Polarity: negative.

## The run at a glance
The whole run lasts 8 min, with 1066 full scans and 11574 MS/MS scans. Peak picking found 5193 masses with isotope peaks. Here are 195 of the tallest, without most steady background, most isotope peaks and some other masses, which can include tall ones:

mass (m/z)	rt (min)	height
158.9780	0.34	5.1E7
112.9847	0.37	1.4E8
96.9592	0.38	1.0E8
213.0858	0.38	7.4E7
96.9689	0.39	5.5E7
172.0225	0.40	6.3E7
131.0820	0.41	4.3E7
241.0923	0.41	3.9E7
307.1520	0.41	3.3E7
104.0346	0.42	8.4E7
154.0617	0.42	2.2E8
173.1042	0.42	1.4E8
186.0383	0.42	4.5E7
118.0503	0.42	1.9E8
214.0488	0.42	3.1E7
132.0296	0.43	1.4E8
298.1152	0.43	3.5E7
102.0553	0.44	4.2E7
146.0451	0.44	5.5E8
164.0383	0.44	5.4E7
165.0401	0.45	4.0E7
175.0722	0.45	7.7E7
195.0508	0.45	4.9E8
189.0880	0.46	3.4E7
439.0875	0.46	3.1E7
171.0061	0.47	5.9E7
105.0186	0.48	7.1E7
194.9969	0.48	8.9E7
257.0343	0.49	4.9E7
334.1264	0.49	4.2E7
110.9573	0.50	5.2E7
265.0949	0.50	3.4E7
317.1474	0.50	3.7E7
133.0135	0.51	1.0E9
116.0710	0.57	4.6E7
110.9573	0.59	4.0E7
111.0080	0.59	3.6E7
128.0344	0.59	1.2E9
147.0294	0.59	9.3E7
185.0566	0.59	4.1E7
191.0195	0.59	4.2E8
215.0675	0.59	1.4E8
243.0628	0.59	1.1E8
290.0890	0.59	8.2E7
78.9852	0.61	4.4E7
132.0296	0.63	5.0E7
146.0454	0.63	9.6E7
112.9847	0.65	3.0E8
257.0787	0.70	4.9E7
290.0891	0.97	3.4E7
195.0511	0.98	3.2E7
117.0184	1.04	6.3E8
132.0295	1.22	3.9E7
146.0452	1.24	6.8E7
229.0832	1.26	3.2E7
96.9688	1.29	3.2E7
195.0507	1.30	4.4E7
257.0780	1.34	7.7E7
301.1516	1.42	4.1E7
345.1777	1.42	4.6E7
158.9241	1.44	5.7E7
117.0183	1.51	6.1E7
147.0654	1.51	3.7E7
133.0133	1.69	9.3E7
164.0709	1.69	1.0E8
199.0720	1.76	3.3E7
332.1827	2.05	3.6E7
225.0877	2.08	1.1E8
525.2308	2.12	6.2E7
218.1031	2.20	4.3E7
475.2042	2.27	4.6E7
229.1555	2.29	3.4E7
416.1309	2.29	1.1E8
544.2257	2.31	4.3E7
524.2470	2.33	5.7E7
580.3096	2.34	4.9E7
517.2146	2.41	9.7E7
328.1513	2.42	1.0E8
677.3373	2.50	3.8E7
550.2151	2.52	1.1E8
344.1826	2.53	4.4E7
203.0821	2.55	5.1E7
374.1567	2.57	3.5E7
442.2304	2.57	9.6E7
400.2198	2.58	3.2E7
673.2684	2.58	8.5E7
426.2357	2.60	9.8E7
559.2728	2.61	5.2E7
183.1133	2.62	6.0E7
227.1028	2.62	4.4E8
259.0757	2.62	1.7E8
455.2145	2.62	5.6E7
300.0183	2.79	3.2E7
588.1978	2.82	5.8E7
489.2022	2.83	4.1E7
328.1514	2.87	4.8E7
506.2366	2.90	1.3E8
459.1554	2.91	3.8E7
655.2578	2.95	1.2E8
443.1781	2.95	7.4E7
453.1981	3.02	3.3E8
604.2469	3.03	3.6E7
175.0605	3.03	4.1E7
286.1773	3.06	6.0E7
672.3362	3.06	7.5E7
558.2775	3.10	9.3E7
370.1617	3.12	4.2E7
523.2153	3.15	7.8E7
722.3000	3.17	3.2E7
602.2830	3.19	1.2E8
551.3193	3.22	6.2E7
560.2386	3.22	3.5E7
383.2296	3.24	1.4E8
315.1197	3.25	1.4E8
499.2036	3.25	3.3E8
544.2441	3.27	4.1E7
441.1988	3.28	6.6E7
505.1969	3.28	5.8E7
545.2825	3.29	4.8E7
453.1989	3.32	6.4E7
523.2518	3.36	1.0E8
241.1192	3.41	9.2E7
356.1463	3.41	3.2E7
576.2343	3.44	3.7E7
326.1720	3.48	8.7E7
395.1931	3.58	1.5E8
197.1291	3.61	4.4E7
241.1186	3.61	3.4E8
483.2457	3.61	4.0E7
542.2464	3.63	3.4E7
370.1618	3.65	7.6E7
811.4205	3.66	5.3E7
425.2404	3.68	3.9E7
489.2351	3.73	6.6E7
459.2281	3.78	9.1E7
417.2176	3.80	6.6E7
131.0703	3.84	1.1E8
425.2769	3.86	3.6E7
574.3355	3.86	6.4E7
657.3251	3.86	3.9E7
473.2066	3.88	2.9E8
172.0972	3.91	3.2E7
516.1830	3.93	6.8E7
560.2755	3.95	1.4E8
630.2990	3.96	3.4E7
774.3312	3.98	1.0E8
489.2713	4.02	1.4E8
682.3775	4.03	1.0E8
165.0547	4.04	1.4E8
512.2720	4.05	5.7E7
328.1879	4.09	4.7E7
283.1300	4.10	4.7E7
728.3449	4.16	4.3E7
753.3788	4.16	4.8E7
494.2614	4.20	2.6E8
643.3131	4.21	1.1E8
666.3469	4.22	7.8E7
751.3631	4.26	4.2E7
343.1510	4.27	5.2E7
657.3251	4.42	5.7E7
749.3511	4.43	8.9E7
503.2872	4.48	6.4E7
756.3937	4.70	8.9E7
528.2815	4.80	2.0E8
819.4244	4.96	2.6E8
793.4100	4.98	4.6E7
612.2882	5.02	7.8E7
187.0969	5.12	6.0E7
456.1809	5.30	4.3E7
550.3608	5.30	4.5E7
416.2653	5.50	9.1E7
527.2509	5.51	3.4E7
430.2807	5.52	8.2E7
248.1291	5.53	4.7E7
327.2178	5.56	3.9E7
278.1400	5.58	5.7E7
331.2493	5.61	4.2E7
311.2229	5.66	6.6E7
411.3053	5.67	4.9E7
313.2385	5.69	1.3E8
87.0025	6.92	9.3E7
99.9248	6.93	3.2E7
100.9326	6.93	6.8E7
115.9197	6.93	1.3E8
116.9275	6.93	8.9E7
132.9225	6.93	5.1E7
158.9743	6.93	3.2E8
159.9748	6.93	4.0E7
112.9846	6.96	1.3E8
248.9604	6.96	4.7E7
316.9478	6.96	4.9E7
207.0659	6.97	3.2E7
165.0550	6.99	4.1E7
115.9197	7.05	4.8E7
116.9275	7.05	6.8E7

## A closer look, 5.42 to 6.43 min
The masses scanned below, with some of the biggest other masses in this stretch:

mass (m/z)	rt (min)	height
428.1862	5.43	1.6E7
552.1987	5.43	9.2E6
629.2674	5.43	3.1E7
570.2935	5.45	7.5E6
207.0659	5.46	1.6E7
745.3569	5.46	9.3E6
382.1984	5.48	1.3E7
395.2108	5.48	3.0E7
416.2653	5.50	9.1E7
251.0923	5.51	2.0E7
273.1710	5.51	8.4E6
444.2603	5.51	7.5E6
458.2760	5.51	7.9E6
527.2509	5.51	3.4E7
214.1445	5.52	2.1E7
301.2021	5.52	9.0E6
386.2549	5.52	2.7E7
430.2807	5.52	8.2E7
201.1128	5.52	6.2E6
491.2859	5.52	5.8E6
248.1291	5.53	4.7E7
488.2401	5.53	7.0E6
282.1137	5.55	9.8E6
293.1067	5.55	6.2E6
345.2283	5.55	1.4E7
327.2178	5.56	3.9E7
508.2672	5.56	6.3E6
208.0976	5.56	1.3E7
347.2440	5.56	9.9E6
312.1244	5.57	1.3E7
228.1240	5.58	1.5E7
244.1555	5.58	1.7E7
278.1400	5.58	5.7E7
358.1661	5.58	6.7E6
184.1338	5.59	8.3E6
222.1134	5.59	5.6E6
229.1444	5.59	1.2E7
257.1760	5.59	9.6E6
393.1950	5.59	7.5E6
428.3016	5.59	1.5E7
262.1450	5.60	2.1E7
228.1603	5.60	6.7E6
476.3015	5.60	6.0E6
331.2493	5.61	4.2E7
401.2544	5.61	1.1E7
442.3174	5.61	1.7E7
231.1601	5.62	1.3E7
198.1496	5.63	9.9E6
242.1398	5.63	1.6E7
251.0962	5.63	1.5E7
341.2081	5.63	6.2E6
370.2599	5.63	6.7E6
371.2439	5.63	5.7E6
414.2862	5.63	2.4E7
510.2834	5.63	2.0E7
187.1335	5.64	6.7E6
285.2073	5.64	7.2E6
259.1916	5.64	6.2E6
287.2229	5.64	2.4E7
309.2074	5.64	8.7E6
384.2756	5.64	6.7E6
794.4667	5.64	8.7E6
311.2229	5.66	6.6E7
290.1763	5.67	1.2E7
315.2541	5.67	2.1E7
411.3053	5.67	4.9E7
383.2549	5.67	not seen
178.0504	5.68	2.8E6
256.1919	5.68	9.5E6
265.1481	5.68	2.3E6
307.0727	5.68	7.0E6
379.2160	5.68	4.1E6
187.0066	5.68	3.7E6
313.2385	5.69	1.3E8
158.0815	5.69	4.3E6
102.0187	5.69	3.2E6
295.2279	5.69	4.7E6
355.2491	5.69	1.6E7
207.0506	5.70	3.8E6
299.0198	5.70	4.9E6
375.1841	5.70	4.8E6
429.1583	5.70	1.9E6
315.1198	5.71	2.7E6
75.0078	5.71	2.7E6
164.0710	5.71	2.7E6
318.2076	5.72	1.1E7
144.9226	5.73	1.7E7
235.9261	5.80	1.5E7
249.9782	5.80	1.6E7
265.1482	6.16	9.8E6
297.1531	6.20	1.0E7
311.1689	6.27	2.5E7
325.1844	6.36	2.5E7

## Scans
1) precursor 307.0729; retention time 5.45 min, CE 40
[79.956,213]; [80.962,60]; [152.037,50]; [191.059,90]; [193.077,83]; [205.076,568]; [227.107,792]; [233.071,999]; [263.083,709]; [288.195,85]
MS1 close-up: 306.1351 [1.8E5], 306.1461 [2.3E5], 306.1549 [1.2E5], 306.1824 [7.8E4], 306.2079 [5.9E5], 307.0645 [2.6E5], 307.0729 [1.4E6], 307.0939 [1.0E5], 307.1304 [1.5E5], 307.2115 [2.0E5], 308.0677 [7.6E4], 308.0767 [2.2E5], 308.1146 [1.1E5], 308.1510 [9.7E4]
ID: Neutral losses: C2H2O3 to 233.071. Ranked ion formulas (unconfirmed): C15H16O5P- 0.87. Top candidate: [M-H]- of C15H17O5P. Assuming C15H16O5P-: assigned ions: 263.083 C14H16O3P-, 227.107 C15H15O2-.

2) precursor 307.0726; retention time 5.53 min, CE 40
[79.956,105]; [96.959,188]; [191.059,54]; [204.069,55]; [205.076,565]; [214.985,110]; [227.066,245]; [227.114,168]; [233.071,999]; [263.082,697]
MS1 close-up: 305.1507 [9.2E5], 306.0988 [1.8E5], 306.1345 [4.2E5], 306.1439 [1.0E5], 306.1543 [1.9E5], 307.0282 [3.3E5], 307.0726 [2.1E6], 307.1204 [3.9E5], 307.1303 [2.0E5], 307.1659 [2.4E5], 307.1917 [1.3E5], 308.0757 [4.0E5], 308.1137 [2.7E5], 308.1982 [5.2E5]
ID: Neutral losses: CO2 to 263.082, C2H2O3 to 233.071, SO3 to 227.114.

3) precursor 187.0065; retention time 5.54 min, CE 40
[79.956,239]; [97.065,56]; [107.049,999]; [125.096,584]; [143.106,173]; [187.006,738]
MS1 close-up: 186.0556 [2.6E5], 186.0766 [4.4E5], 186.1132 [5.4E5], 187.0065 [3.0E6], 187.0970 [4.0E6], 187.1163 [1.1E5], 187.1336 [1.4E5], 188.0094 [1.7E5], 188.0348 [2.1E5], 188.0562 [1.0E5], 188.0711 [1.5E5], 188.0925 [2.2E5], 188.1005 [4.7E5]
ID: Likely formula C7H8O4S ([M-H]-, ion C7H7O4S-). Confidence 1.00. Likely class: Organic sulfuric acids and derivatives.
Peaks:
107.049 C7H7O- loss of SO3
187.006 C7H7O4S- precursor
Chance of each structure for C7H8O4S [M-H]-:
o-cresol sulfate, Cc1ccccc1OS(=O)(=O)O: 10%
p-Cresol sulfate, Cc1ccc(OS(=O)(=O)O)cc1: 9%
(3-methylphenyl) hydrogen sulfate, Cc1cccc(OS(=O)(=O)O)c1: 4%
not listed: 77%

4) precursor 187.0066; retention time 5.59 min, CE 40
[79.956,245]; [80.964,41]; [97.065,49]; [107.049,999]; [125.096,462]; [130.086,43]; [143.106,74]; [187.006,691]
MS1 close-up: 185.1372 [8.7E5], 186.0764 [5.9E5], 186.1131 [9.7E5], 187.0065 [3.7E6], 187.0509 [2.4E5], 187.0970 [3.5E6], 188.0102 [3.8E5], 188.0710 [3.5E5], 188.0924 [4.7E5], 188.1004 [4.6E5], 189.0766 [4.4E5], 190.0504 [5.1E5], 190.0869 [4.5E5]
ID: Likely formula C7H8O4S ([M-H]-, ion C7H7O4S-). Confidence 1.00.
Peaks:
80.964 HO3S-
107.049 C7H7O- loss of SO3
187.006 C7H7O4S- precursor
Chance of each structure for C7H8O4S [M-H]-:
o-cresol sulfate, Cc1ccccc1OS(=O)(=O)O: 10%
p-Cresol sulfate, Cc1ccc(OS(=O)(=O)O)cc1: 9%
(3-methylphenyl) hydrogen sulfate, Cc1cccc(OS(=O)(=O)O)c1: 4%
not listed: 77%

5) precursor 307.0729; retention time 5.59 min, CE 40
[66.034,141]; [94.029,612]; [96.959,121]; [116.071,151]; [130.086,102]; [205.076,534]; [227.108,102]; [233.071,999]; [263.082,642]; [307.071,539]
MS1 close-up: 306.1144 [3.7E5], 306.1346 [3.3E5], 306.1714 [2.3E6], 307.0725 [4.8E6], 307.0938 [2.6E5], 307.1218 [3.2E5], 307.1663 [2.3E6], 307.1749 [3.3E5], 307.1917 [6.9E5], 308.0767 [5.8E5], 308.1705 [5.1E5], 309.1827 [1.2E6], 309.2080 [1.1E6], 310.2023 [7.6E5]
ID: [M-H]- of C17H12N2O4, probably Flazin, O=C(O)c1cc2c([nH]c3ccccc32)c(-c2ccc(CO)o2)n1. Confidence 0.70. Likely class: Harmala alkaloids.
Peaks:
66.034 C4H4N-
94.029 C5H4NO-
205.076 C14H9N2-
233.071 C15H9N2O- loss of C2H2O3
263.082 C16H11N2O2- loss of CO2
307.071 C17H11N2O4- precursor
Chance of each structure for C17H12N2O4 [M-H]-:
Flazin, O=C(O)c1cc2c([nH]c3ccccc32)c(-c2ccc(CO)o2)n1: 70%
not listed: 30%

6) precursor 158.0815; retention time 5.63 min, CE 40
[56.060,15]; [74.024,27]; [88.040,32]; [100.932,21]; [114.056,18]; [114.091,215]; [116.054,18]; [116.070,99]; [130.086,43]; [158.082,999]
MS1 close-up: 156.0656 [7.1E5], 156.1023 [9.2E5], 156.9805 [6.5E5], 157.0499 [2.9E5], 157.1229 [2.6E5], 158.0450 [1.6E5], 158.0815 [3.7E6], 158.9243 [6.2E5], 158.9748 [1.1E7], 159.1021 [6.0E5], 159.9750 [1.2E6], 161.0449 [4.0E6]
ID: Ion formula C7H12NO3-; adduct and structure open. Confidence 1.00.
Peaks:
74.024 C2H4NO2- loss of C5H8O
88.040 C3H6NO2- loss of C4H6O
114.056 C5H8NO2- loss of C2H4O
114.091 C6H12NO- loss of CO2
116.070 C5H10NO2- loss of C2H2O
130.086 C6H12NO2- loss of CO
158.082 C7H12NO3- precursor

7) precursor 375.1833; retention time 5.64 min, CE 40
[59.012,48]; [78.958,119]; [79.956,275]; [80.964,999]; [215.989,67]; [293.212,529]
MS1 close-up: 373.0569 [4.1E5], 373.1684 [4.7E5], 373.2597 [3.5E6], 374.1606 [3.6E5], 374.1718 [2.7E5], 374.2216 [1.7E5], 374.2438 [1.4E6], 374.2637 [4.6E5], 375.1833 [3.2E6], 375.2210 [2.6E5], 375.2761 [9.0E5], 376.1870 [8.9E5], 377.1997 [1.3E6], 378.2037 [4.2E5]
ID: Ranked ion formulas (unconfirmed): C18H31O6S- 0.09.

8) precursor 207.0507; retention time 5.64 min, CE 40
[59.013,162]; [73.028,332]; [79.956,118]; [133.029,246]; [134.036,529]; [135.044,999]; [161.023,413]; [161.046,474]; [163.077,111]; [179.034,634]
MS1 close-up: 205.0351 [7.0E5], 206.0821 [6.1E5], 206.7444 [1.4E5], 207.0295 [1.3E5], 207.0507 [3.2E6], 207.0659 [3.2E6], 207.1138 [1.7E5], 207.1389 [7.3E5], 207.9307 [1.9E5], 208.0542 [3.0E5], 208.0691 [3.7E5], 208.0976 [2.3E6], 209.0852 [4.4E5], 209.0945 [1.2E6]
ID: Ion formula probably C7H11O7-. This ion alone may not settle the call. The spectrum may be mixed.

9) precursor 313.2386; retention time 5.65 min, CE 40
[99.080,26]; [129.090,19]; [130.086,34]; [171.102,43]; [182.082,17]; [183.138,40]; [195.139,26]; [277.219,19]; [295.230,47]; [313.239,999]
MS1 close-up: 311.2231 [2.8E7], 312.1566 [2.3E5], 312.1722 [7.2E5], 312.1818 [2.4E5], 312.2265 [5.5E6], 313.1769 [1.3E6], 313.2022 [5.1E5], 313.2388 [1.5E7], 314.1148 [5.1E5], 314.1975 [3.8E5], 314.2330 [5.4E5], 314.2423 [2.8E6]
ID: Likely formula C18H34O4 ([M-H]-, ion C18H33O4-). Confidence 0.87. Likely class: Fatty Acyls.
Peaks:
99.080 C6H11O-
129.090 C7H13O2-
171.102 C9H15O3-
183.138 C11H19O2-
195.139 C12H19O2-
313.239 C18H33O4- precursor

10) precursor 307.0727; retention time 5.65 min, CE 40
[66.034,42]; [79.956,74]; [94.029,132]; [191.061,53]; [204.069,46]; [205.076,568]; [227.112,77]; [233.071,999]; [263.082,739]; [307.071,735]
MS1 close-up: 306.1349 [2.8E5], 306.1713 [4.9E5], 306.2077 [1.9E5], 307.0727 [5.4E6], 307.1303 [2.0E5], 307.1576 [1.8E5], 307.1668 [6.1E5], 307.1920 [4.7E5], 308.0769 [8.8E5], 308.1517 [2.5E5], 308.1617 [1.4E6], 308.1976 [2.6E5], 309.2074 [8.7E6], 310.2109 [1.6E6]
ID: [M-H]- of C17H12N2O4, probably Flazin, O=C(O)c1cc2c([nH]c3ccccc32)c(-c2ccc(CO)o2)n1. Confidence 0.74.
Peaks:
66.034 C4H4N-
94.029 C5H4NO-
191.061 C13H7N2-
205.076 C14H9N2-
233.071 C15H9N2O- loss of C2H2O3
263.082 C16H11N2O2- loss of CO2
307.071 C17H11N2O4- precursor
Chance of each structure for C17H12N2O4 [M-H]-:
Flazin, O=C(O)c1cc2c([nH]c3ccccc32)c(-c2ccc(CO)o2)n1: 74%
not listed: 26%

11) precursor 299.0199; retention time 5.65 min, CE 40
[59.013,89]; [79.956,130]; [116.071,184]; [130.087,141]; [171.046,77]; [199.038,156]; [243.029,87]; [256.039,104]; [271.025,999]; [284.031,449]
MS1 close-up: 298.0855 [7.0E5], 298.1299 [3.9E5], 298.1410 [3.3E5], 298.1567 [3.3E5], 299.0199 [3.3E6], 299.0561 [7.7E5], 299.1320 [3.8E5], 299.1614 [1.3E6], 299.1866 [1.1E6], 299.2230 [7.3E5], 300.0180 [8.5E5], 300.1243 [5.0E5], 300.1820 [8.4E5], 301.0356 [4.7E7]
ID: Neutral losses: CO to 271.025. Fragments with one fitting formula: 116.071 C5H10NO2-, 59.013 C2H3O2-. The spectrum may be mixed.

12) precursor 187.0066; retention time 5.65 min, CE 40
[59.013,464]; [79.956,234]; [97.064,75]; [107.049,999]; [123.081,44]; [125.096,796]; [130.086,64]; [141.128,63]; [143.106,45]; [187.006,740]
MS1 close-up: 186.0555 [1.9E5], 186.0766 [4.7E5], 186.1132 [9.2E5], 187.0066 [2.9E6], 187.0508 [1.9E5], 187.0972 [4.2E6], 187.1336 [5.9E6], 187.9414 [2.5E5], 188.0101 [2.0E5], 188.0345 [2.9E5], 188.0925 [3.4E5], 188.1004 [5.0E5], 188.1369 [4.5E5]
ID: Likely formula C7H8O4S ([M-H]-, ion C7H7O4S-). Confidence 0.99.
Peaks:
59.013 C2H3O2-
107.049 C7H7O- loss of SO3
187.006 C7H7O4S- precursor
Chance of each structure for C7H8O4S [M-H]-:
o-cresol sulfate, Cc1ccccc1OS(=O)(=O)O: 10%
p-Cresol sulfate, Cc1ccc(OS(=O)(=O)O)cc1: 9%
(3-methylphenyl) hydrogen sulfate, Cc1cccc(OS(=O)(=O)O)c1: 4%
not listed: 77%

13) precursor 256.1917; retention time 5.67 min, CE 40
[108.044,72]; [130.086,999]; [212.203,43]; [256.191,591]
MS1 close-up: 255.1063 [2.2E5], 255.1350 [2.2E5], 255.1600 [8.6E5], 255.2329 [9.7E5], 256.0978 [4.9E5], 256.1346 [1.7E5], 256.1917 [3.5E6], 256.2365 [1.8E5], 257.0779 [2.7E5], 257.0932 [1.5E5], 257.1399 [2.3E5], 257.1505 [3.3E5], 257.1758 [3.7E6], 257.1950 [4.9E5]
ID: Likely formula C14H27NO3 ([M-H]-, ion C14H26NO3-). Confidence 0.98.
Peaks:
108.044 C6H6NO-
130.086 C6H12NO2-
256.191 C14H26NO3- precursor
Chance of each structure for C14H27NO3 [M-H]-:
Leu-C8:0, CCCCCCCC(=O)NC(CC(C)C)C(=O)O: 13%
not listed: 87%

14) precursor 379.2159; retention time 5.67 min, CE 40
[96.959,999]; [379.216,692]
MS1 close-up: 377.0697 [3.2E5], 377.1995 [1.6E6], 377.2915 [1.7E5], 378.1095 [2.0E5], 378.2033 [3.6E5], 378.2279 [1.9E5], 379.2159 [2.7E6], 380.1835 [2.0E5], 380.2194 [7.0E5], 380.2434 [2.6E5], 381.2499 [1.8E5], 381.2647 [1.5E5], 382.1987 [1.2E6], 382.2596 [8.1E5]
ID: Likely formula C18H36O6S ([M-H]-, ion C18H35O6S-). Confidence 0.76.
Peaks:
96.959 HO4S-
379.216 C18H35O6S- precursor
Chance of each structure for C18H36O6S [M-H]-:
decyl 2-sulfooxyoctanoate, CCCCCCCCCCOC(=O)C(CCCCCC)OS(=O)(=O)O: 26%
9-sulfooxyoctadecanoic acid, CCCCCCCCCC(CCCCCCCC(=O)O)OS(=O)(=O)O: 10%
10-sulfooxyoctadecanoic acid, CCCCCCCCC(CCCCCCCCC(=O)O)OS(=O)(=O)O: 9%
dodecyl 2-sulfooxyhexanoate, CCCCCCCCCCCCOC(=O)C(CCCC)OS(=O)(=O)O: 9%
tetradecyl 3-sulfooxybutanoate, CCCCCCCCCCCCCCOC(=O)CC(C)OS(=O)(=O)O: 6%
not listed: 40%

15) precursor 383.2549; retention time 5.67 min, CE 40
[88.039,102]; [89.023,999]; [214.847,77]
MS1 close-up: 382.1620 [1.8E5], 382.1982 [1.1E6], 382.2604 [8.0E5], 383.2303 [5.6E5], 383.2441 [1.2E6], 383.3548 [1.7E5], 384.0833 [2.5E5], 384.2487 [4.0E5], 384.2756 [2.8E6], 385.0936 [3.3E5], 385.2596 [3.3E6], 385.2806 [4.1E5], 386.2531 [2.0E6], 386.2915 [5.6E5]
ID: Ranked ion formulas (unconfirmed): C20H35N2O5- 0.66. Top candidate: [M-H]- of C20H36N2O5. Assuming C20H35N2O5-: assigned ions: 89.023 C3H5O3-, 88.039 C3H6NO2-.

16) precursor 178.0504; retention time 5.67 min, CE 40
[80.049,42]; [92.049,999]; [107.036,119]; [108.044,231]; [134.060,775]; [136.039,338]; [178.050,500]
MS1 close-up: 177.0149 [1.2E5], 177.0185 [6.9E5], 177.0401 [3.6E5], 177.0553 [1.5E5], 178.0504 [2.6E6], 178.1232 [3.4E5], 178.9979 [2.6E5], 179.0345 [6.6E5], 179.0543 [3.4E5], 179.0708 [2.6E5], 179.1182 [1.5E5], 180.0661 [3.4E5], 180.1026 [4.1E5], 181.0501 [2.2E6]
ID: Likely formula C9H9NO3 ([M-H]-, ion C9H8NO3-). Confidence 0.98.
Peaks:
80.049 C5H6N- loss of C4H2O3
92.049 C6H6N- loss of C3H2O3
108.044 C6H6NO- loss of C3H2O2
134.060 C8H8NO- loss of CO2
136.039 C7H6NO2- loss of C2H2O
178.050 C9H8NO3- precursor
Chance of each structure for C9H9NO3 [M-H]-:
N-Acetylanthranilic acid, CC(=O)Nc1ccccc1C(=O)O: 43%
4-Acetamidobenzoic acid, CC(=O)Nc1ccc(C(=O)O)cc1: 19%
not listed: 38%

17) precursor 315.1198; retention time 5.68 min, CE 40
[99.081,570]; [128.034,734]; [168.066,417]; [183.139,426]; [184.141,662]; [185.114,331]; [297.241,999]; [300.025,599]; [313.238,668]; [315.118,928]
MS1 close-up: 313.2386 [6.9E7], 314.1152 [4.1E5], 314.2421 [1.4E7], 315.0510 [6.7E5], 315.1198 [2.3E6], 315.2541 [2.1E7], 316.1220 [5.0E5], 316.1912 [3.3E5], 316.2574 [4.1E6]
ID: Ion formula C13H19N2O7-; adduct and structure open. A better scan would help confirm this. The spectrum may be mixed.

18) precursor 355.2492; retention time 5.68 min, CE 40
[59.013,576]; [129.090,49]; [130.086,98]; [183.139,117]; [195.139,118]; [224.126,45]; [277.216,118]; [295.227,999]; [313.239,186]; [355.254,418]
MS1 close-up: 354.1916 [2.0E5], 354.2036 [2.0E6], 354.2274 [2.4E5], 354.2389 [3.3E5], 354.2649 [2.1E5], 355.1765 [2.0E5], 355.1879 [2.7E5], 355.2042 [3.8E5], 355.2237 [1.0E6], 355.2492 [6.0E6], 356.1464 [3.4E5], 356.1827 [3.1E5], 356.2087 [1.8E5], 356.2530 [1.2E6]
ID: Ion formula C20H35O5-; adduct and structure open. Confidence 1.00.
Peaks:
59.013 C2H3O2-
129.090 C7H13O2-
183.139 C11H19O2-
277.216 C18H29O2- loss of C2H6O3
295.227 C18H31O3- loss of C2H4O2

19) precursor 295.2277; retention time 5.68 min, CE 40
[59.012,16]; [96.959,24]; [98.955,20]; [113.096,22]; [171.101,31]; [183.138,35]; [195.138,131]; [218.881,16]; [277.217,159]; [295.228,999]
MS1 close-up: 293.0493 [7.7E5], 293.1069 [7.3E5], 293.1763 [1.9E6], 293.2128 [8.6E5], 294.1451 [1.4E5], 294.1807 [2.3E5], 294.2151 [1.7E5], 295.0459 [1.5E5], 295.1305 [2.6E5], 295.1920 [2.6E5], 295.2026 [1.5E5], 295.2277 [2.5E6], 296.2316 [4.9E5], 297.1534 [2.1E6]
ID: Comes out with scan 9, and together they fit one molecule, C18H34O4, as [M-H]- there and [M-H-H2O]- here. So this ion is probably C18H31O3-.

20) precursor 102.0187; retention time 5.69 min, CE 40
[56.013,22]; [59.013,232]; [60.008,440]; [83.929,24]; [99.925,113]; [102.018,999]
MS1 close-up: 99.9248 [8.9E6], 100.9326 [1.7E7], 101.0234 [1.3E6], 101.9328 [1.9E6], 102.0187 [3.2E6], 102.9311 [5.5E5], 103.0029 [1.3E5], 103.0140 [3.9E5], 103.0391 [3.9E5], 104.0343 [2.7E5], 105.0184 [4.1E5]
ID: Ion formula probably C3H4NO3-. Confidence 0.83.
Peaks:
56.013 C2H2NO- loss of CH2O2
59.013 C2H3O2- loss of HNCO
60.008 CH2NO2- loss of C2H2O
102.018 C3H4NO3- precursor

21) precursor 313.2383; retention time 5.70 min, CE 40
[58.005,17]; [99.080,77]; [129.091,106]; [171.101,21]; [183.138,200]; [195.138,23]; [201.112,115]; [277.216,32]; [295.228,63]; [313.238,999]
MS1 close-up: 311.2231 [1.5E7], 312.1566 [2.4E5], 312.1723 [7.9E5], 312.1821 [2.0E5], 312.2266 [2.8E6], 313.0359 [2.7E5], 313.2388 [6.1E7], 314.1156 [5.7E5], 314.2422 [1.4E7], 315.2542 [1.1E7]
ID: Tentative: FA 18:1;O2 (C18H34O4, [M-H]-).
Peaks:
99.080 C6H11O-
129.091 C7H13O2-
183.138 C11H19O2-
195.138 C12H19O2-
277.216 C18H29O2- loss of 2 H2O
295.228 C18H31O3- loss of H2O
313.238 C18H33O4- precursor

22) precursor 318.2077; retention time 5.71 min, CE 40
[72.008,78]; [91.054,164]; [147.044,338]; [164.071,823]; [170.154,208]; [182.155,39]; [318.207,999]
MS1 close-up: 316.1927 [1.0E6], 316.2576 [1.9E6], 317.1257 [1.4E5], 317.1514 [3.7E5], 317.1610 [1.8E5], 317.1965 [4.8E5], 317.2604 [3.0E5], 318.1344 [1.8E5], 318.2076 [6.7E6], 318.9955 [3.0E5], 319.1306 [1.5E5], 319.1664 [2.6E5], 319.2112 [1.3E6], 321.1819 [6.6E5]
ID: Ion formula C19H28NO3-; adduct and structure open. Confidence 0.96.
Peaks:
72.008 C2H2NO2-
91.054 C7H7-
147.044 C9H7O2-
164.071 C9H10NO2-
170.154 C10H20NO-
182.155 C11H20NO-
318.207 C19H28NO3- precursor

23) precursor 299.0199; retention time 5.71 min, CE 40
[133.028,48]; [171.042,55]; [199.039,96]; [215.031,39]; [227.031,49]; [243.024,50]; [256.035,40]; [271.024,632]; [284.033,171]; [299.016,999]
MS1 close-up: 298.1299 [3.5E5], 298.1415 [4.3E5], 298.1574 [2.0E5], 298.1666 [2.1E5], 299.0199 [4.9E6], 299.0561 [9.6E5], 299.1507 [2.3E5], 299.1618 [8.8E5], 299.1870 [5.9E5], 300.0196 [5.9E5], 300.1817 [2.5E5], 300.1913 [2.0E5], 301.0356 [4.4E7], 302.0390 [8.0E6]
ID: Ion formula C15H7O7-; adduct and structure open. Confidence 1.00.
Peaks:
199.039 C12H7O3- loss of C3O4
227.031 C13H7O4- loss of C2O3
299.016 C15H7O7- precursor

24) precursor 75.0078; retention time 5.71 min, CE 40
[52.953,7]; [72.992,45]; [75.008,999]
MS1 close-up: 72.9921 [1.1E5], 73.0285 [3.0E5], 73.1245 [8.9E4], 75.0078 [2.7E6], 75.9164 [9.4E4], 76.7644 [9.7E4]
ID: Ion formula probably C2H3O3-.

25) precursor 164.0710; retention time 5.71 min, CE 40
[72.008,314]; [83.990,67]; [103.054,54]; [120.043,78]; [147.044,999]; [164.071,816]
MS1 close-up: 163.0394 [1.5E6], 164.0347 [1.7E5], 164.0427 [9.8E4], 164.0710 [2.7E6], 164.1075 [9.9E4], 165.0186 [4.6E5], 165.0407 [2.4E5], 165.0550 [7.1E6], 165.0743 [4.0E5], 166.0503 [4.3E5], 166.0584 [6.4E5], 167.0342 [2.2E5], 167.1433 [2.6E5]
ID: Ion formula C9H10NO2-; adduct and structure open. Confidence 1.00.
Peaks:
72.008 C2H2NO2- loss of C7H8
103.054 C8H7- loss of CH3NO2
147.044 C9H7O2- loss of NH3
164.071 C9H10NO2- precursor

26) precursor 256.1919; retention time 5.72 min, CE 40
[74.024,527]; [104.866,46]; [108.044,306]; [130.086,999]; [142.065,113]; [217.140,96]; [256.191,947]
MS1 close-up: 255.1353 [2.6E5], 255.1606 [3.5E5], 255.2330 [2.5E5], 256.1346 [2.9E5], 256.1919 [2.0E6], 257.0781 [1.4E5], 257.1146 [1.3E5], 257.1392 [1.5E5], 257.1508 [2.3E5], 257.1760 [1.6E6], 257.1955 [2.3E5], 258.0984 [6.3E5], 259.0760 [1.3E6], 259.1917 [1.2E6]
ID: Likely formula C14H27NO3 ([M-H]-, ion C14H26NO3-). Confidence 0.98.
Peaks:
74.024 C2H4NO2-
108.044 C6H6NO-
130.086 C6H12NO2-
256.191 C14H26NO3- precursor
Chance of each structure for C14H27NO3 [M-H]-:
Leu-C8:0, CCCCCCCC(=O)NC(CC(C)C)C(=O)O: 13%
not listed: 87%

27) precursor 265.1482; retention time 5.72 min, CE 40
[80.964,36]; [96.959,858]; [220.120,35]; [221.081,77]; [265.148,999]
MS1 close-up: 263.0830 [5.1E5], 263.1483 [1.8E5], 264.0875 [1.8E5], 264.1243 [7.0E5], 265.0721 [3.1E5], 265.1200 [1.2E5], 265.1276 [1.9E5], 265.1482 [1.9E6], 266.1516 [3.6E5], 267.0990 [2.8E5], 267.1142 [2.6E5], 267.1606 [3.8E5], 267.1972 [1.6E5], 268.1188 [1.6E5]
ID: Likely Dodecyl sulfate, CCCCCCCCCCCCOS(=O)(=O)O or a close isomer (C12H26O4S, [M-H]-). Confidence 0.70. Likely class: Organic sulfuric acids and derivatives.
Peaks:
80.964 HO3S-
96.959 HO4S-
221.081 C9H17O4S- loss of C3H8
265.148 C12H25O4S- precursor
Chance of each structure for C12H26O4S [M-H]-:
Dodecyl sulfate, CCCCCCCCCCCCOS(=O)(=O)O: 39%
not listed: 61%

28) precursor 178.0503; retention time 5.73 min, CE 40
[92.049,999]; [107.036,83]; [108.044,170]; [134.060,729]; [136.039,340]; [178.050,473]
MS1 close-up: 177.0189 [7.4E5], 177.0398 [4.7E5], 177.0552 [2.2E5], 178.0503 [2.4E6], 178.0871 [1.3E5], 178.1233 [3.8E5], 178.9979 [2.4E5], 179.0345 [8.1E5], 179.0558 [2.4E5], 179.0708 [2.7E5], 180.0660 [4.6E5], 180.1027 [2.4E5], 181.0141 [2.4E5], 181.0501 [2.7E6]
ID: Likely formula C9H9NO3 ([M-H]-, ion C9H8NO3-). Confidence 0.99.
Peaks:
92.049 C6H6N- loss of C3H2O3
108.044 C6H6NO- loss of C3H2O2
134.060 C8H8NO- loss of CO2
136.039 C7H6NO2- loss of C2H2O
178.050 C9H8NO3- precursor
Chance of each structure for C9H9NO3 [M-H]-:
N-Acetylanthranilic acid, CC(=O)Nc1ccccc1C(=O)O: 43%
4-Acetamidobenzoic acid, CC(=O)Nc1ccc(C(=O)O)cc1: 19%
not listed: 38%

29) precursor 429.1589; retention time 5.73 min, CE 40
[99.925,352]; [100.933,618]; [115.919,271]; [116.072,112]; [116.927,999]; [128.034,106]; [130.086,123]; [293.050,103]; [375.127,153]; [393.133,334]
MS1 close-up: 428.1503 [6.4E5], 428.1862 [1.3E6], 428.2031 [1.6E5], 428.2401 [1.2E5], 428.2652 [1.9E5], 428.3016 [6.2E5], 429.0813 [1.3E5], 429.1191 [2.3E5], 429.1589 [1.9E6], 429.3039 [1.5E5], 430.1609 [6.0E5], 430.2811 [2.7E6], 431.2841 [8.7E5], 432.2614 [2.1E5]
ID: Neutral losses: 2 H2O to 393.133. Fragments with one fitting formula: 128.034 C5H6NO3-, 116.072 C5H10NO2-.

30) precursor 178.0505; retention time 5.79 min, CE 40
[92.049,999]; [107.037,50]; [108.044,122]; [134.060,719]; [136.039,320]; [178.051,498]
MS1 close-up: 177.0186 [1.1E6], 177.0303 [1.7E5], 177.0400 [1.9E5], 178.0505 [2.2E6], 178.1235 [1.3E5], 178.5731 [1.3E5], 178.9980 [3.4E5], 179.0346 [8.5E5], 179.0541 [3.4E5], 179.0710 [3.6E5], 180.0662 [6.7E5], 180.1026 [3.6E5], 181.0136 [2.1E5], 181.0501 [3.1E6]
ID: Likely formula C9H9NO3 ([M-H]-, ion C9H8NO3-). Confidence 0.99.
Peaks:
92.049 C6H6N- loss of C3H2O3
108.044 C6H6NO- loss of C3H2O2
134.060 C8H8NO- loss of CO2
136.039 C7H6NO2- loss of C2H2O
178.051 C9H8NO3- precursor
Chance of each structure for C9H9NO3 [M-H]-:
N-Acetylanthranilic acid, CC(=O)Nc1ccccc1C(=O)O: 44%
4-Acetamidobenzoic acid, CC(=O)Nc1ccc(C(=O)O)cc1: 19%
not listed: 37%

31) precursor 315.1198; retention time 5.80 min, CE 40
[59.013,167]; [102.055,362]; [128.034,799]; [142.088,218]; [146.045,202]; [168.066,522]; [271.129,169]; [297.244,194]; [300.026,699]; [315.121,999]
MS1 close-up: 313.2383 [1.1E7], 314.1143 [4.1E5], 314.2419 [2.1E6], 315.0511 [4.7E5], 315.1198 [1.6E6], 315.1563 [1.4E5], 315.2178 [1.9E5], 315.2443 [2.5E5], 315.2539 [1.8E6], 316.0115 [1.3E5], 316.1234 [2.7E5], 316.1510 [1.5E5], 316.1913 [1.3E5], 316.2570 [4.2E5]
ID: Ion formula C13H19N2O7-; adduct and structure open. Confidence 0.96. Likely class: Carboxylic acids and derivatives.
Peaks:
59.013 C2H3O2-
102.055 C4H8NO2-
128.034 C5H6NO3-
146.045 C5H8NO4-
168.066 C8H10NO3-
271.129 C12H19N2O5- loss of CO2

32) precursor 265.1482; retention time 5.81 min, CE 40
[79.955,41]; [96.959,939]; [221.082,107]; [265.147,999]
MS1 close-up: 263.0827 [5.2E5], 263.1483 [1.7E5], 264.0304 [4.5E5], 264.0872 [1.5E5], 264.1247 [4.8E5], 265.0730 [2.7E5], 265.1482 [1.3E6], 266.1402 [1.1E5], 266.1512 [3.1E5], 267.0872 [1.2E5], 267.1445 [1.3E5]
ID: Likely Dodecyl sulfate, CCCCCCCCCCCCOS(=O)(=O)O or a close isomer (C12H26O4S, [M-H]-). A better scan would help confirm this. Confidence 0.74.
Peaks:
96.959 HO4S-
221.082 C9H17O4S- loss of C3H8
265.147 C12H25O4S- precursor

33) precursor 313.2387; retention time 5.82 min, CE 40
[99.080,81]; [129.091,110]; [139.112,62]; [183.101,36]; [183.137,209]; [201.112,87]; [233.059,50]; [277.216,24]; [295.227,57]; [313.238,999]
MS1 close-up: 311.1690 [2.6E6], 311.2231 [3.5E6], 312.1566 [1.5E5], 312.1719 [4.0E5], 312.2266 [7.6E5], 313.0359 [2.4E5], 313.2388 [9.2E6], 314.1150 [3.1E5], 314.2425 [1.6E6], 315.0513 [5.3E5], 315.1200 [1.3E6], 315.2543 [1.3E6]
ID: Ion formula C18H33O4-; adduct and structure open. Confidence 1.00.
Peaks:
99.080 C6H11O-
129.091 C7H13O2-
139.112 C9H15O-
183.101 C10H15O3-
183.137 C11H19O2-
201.112 C10H17O4-
277.216 C18H29O2- loss of 2 H2O
295.227 C18H31O3- loss of H2O
313.238 C18H33O4- precursor

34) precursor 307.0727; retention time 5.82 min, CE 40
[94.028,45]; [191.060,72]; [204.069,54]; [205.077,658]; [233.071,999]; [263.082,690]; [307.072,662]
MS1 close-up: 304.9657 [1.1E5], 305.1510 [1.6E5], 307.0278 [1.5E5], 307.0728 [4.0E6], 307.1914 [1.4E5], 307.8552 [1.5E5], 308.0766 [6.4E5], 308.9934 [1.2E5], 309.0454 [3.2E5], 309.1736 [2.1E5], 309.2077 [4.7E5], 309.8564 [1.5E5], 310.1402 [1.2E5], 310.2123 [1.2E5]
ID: [M-H]- of C17H12N2O4, probably Flazin, O=C(O)c1cc2c([nH]c3ccccc32)c(-c2ccc(CO)o2)n1. Confidence 0.75. Likely class: Harmala alkaloids.
Peaks:
94.028 C5H4NO-
191.060 C13H7N2-
205.077 C14H9N2-
233.071 C15H9N2O- loss of C2H2O3
263.082 C16H11N2O2- loss of CO2
307.072 C17H11N2O4- precursor
Chance of each structure for C17H12N2O4 [M-H]-:
Flazin, O=C(O)c1cc2c([nH]c3ccccc32)c(-c2ccc(CO)o2)n1: 75%
not listed: 25%

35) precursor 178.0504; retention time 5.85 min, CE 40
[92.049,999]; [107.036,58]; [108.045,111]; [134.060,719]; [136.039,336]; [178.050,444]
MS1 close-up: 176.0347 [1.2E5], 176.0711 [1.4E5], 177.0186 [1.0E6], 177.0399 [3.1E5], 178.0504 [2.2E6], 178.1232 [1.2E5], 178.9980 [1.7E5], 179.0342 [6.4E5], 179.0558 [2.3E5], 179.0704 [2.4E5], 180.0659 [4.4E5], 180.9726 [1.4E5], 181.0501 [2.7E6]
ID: Likely formula C9H9NO3 ([M-H]-, ion C9H8NO3-). Confidence 1.00.
Peaks:
92.049 C6H6N- loss of C3H2O3
108.045 C6H6NO- loss of C3H2O2
134.060 C8H8NO- loss of CO2
136.039 C7H6NO2- loss of C2H2O
178.050 C9H8NO3- precursor
Chance of each structure for C9H9NO3 [M-H]-:
N-Acetylanthranilic acid, CC(=O)Nc1ccccc1C(=O)O: 44%
4-Acetamidobenzoic acid, CC(=O)Nc1ccc(C(=O)O)cc1: 19%
not listed: 37%

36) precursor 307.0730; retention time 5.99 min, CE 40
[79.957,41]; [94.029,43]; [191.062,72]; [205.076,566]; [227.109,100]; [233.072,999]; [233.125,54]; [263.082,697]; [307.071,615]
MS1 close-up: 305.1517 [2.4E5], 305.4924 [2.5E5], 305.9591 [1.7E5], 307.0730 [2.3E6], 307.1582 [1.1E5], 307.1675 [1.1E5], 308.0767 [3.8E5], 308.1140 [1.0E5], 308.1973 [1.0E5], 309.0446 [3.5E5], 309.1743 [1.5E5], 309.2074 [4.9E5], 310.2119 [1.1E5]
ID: [M-H]- of C17H12N2O4, probably Flazin, O=C(O)c1cc2c([nH]c3ccccc32)c(-c2ccc(CO)o2)n1. Confidence 0.74.
Peaks:
94.029 C5H4NO-
205.076 C14H9N2-
233.072 C15H9N2O- loss of C2H2O3
263.082 C16H11N2O2- loss of CO2
307.071 C17H11N2O4- precursor
Chance of each structure for C17H12N2O4 [M-H]-:
Flazin, O=C(O)c1cc2c([nH]c3ccccc32)c(-c2ccc(CO)o2)n1: 74%
not listed: 26%

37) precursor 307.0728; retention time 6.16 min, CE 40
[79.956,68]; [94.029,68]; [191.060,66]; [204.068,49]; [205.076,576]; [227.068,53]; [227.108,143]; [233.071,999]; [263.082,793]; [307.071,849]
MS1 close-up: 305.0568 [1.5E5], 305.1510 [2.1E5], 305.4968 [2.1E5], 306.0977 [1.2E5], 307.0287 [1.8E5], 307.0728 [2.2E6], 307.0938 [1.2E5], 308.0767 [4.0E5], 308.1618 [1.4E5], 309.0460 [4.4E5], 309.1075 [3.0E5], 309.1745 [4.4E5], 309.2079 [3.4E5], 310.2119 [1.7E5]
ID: [M-H]- of C17H12N2O4, probably Flazin, O=C(O)c1cc2c([nH]c3ccccc32)c(-c2ccc(CO)o2)n1. Confidence 0.74.
Peaks:
94.029 C5H4NO-
191.060 C13H7N2-
205.076 C14H9N2-
233.071 C15H9N2O- loss of C2H2O3
263.082 C16H11N2O2- loss of CO2
307.071 C17H11N2O4- precursor
Chance of each structure for C17H12N2O4 [M-H]-:
Flazin, O=C(O)c1cc2c([nH]c3ccccc32)c(-c2ccc(CO)o2)n1: 74%
not listed: 26%

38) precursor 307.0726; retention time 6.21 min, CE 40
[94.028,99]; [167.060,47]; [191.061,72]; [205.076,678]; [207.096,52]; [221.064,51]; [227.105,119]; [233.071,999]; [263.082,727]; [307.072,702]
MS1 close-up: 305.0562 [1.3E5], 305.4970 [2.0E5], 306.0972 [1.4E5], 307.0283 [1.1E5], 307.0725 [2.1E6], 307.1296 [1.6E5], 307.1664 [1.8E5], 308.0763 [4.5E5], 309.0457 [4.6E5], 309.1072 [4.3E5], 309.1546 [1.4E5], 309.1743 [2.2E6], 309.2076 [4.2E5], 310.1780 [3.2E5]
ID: [M-H]- of C17H12N2O4, probably Flazin, O=C(O)c1cc2c([nH]c3ccccc32)c(-c2ccc(CO)o2)n1. Confidence 0.74. Likely class: Harmala alkaloids.
Peaks:
94.028 C5H4NO-
167.060 C11H7N2-
191.061 C13H7N2-
205.076 C14H9N2-
233.071 C15H9N2O- loss of C2H2O3
263.082 C16H11N2O2- loss of CO2
307.072 C17H11N2O4- precursor
Chance of each structure for C17H12N2O4 [M-H]-:
Flazin, O=C(O)c1cc2c([nH]c3ccccc32)c(-c2ccc(CO)o2)n1: 74%
not listed: 26%

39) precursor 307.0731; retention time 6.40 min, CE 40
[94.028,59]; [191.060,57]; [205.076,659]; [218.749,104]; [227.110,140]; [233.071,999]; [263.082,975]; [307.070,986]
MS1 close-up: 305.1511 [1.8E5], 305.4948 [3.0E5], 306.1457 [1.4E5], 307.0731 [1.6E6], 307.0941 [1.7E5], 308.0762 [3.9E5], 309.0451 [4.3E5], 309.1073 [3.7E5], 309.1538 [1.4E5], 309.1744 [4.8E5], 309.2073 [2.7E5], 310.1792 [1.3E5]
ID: [M-H]- of C17H12N2O4, probably Flazin, O=C(O)c1cc2c([nH]c3ccccc32)c(-c2ccc(CO)o2)n1. Confidence 0.74.
Peaks:
94.028 C5H4NO-
191.060 C13H7N2-
205.076 C14H9N2-
233.071 C15H9N2O- loss of C2H2O3
263.082 C16H11N2O2- loss of CO2
307.070 C17H11N2O4- precursor
Chance of each structure for C17H12N2O4 [M-H]-:
Flazin, O=C(O)c1cc2c([nH]c3ccccc32)c(-c2ccc(CO)o2)n1: 74%
not listed: 26%

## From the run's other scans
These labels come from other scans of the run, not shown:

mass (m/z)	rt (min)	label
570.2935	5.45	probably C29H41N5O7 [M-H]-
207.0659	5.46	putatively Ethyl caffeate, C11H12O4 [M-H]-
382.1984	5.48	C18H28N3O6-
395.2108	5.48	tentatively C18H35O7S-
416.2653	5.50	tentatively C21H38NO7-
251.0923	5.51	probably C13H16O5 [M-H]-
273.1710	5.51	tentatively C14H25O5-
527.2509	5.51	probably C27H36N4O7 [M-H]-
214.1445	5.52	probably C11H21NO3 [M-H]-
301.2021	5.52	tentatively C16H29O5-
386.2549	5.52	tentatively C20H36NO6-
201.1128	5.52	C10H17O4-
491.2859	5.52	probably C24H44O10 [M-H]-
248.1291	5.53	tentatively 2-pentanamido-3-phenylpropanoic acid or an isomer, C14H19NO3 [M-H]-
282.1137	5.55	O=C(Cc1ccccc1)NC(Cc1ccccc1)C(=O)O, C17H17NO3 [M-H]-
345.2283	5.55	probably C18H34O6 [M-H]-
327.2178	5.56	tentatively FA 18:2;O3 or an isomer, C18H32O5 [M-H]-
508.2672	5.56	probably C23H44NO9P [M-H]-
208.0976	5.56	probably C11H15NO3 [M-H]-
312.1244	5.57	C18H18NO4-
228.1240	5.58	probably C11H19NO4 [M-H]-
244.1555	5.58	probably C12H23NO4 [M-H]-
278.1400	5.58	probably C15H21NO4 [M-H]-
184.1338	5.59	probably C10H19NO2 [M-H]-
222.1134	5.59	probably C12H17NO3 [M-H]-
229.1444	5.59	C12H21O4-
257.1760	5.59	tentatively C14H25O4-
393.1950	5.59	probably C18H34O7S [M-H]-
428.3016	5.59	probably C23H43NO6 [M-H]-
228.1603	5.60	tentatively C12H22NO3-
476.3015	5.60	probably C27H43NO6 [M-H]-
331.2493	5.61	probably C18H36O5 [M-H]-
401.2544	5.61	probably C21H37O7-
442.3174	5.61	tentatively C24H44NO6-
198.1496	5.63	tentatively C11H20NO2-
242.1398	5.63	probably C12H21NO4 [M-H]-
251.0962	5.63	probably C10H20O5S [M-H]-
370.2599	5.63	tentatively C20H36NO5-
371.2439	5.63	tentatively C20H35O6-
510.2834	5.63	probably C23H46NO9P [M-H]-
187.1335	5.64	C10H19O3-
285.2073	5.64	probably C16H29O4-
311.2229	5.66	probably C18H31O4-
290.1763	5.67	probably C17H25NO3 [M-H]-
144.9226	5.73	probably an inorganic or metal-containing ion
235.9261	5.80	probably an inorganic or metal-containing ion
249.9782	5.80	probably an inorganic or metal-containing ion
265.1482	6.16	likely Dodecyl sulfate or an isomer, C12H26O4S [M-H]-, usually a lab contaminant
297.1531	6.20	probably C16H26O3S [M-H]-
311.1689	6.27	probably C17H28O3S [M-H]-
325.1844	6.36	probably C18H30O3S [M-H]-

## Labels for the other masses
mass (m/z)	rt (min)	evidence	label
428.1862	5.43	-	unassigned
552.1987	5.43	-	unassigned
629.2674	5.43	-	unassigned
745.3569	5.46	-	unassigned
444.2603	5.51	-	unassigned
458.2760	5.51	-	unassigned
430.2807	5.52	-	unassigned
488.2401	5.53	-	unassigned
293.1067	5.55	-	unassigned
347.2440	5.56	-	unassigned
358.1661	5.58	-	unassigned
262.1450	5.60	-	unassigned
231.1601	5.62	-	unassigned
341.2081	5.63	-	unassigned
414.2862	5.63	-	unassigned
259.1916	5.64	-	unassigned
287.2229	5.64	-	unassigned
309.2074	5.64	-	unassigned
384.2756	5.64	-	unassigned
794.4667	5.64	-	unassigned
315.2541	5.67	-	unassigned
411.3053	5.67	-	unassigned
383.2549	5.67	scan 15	unassigned
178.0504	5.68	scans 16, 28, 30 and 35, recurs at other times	probably C9H9NO3 [M-H]- (perhaps background, or a peak's tail)
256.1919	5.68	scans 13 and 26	probably C14H27NO3 [M-H]-
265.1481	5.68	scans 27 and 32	likely Dodecyl sulfate or an isomer, C12H26O4S [M-H]-, usually a lab contaminant
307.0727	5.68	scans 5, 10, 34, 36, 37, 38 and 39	likely Flazin, C17H12N2O4 [M-H]-
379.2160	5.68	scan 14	probably C18H36O6S [M-H]-
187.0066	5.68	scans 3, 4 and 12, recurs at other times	probably C7H8O4S [M-H]- (perhaps background, or a peak's tail)
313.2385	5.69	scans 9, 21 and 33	tentatively FA 18:1;O2 or an isomer, C18H34O4 [M-H]-
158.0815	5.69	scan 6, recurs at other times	C7H12NO3- (perhaps background, or a peak's tail)
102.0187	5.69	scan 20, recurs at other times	tentatively C3H4NO3- (perhaps background, or a peak's tail)
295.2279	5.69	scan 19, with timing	probably [M-H-H2O]- of the molecule that gives 313.2385 (tentatively FA 18:1;O2 or an isomer)
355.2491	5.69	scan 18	C20H35O5-
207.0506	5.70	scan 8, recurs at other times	tentatively C7H11O7- (the spectrum may be mixed) (perhaps background, or a peak's tail)
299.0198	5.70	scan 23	C15H7O7-
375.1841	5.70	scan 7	unassigned
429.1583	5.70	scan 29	unassigned
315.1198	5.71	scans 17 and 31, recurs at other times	probably C13H19N2O7- (the spectrum may be mixed) (perhaps background, or a peak's tail)
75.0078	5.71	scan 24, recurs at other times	tentatively C2H3O3- (perhaps background, or a peak's tail)
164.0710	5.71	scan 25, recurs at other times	C9H10NO2- (perhaps background, or a peak's tail)
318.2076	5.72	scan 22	C19H28NO3-

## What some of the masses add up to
- At 5.69 min, 2 masses probably come from one molecule, tentatively FA 18:1;O2 or an isomer (C18H34O4): 313.2385 [M-H]- and 295.2279 [M-H-H2O]-.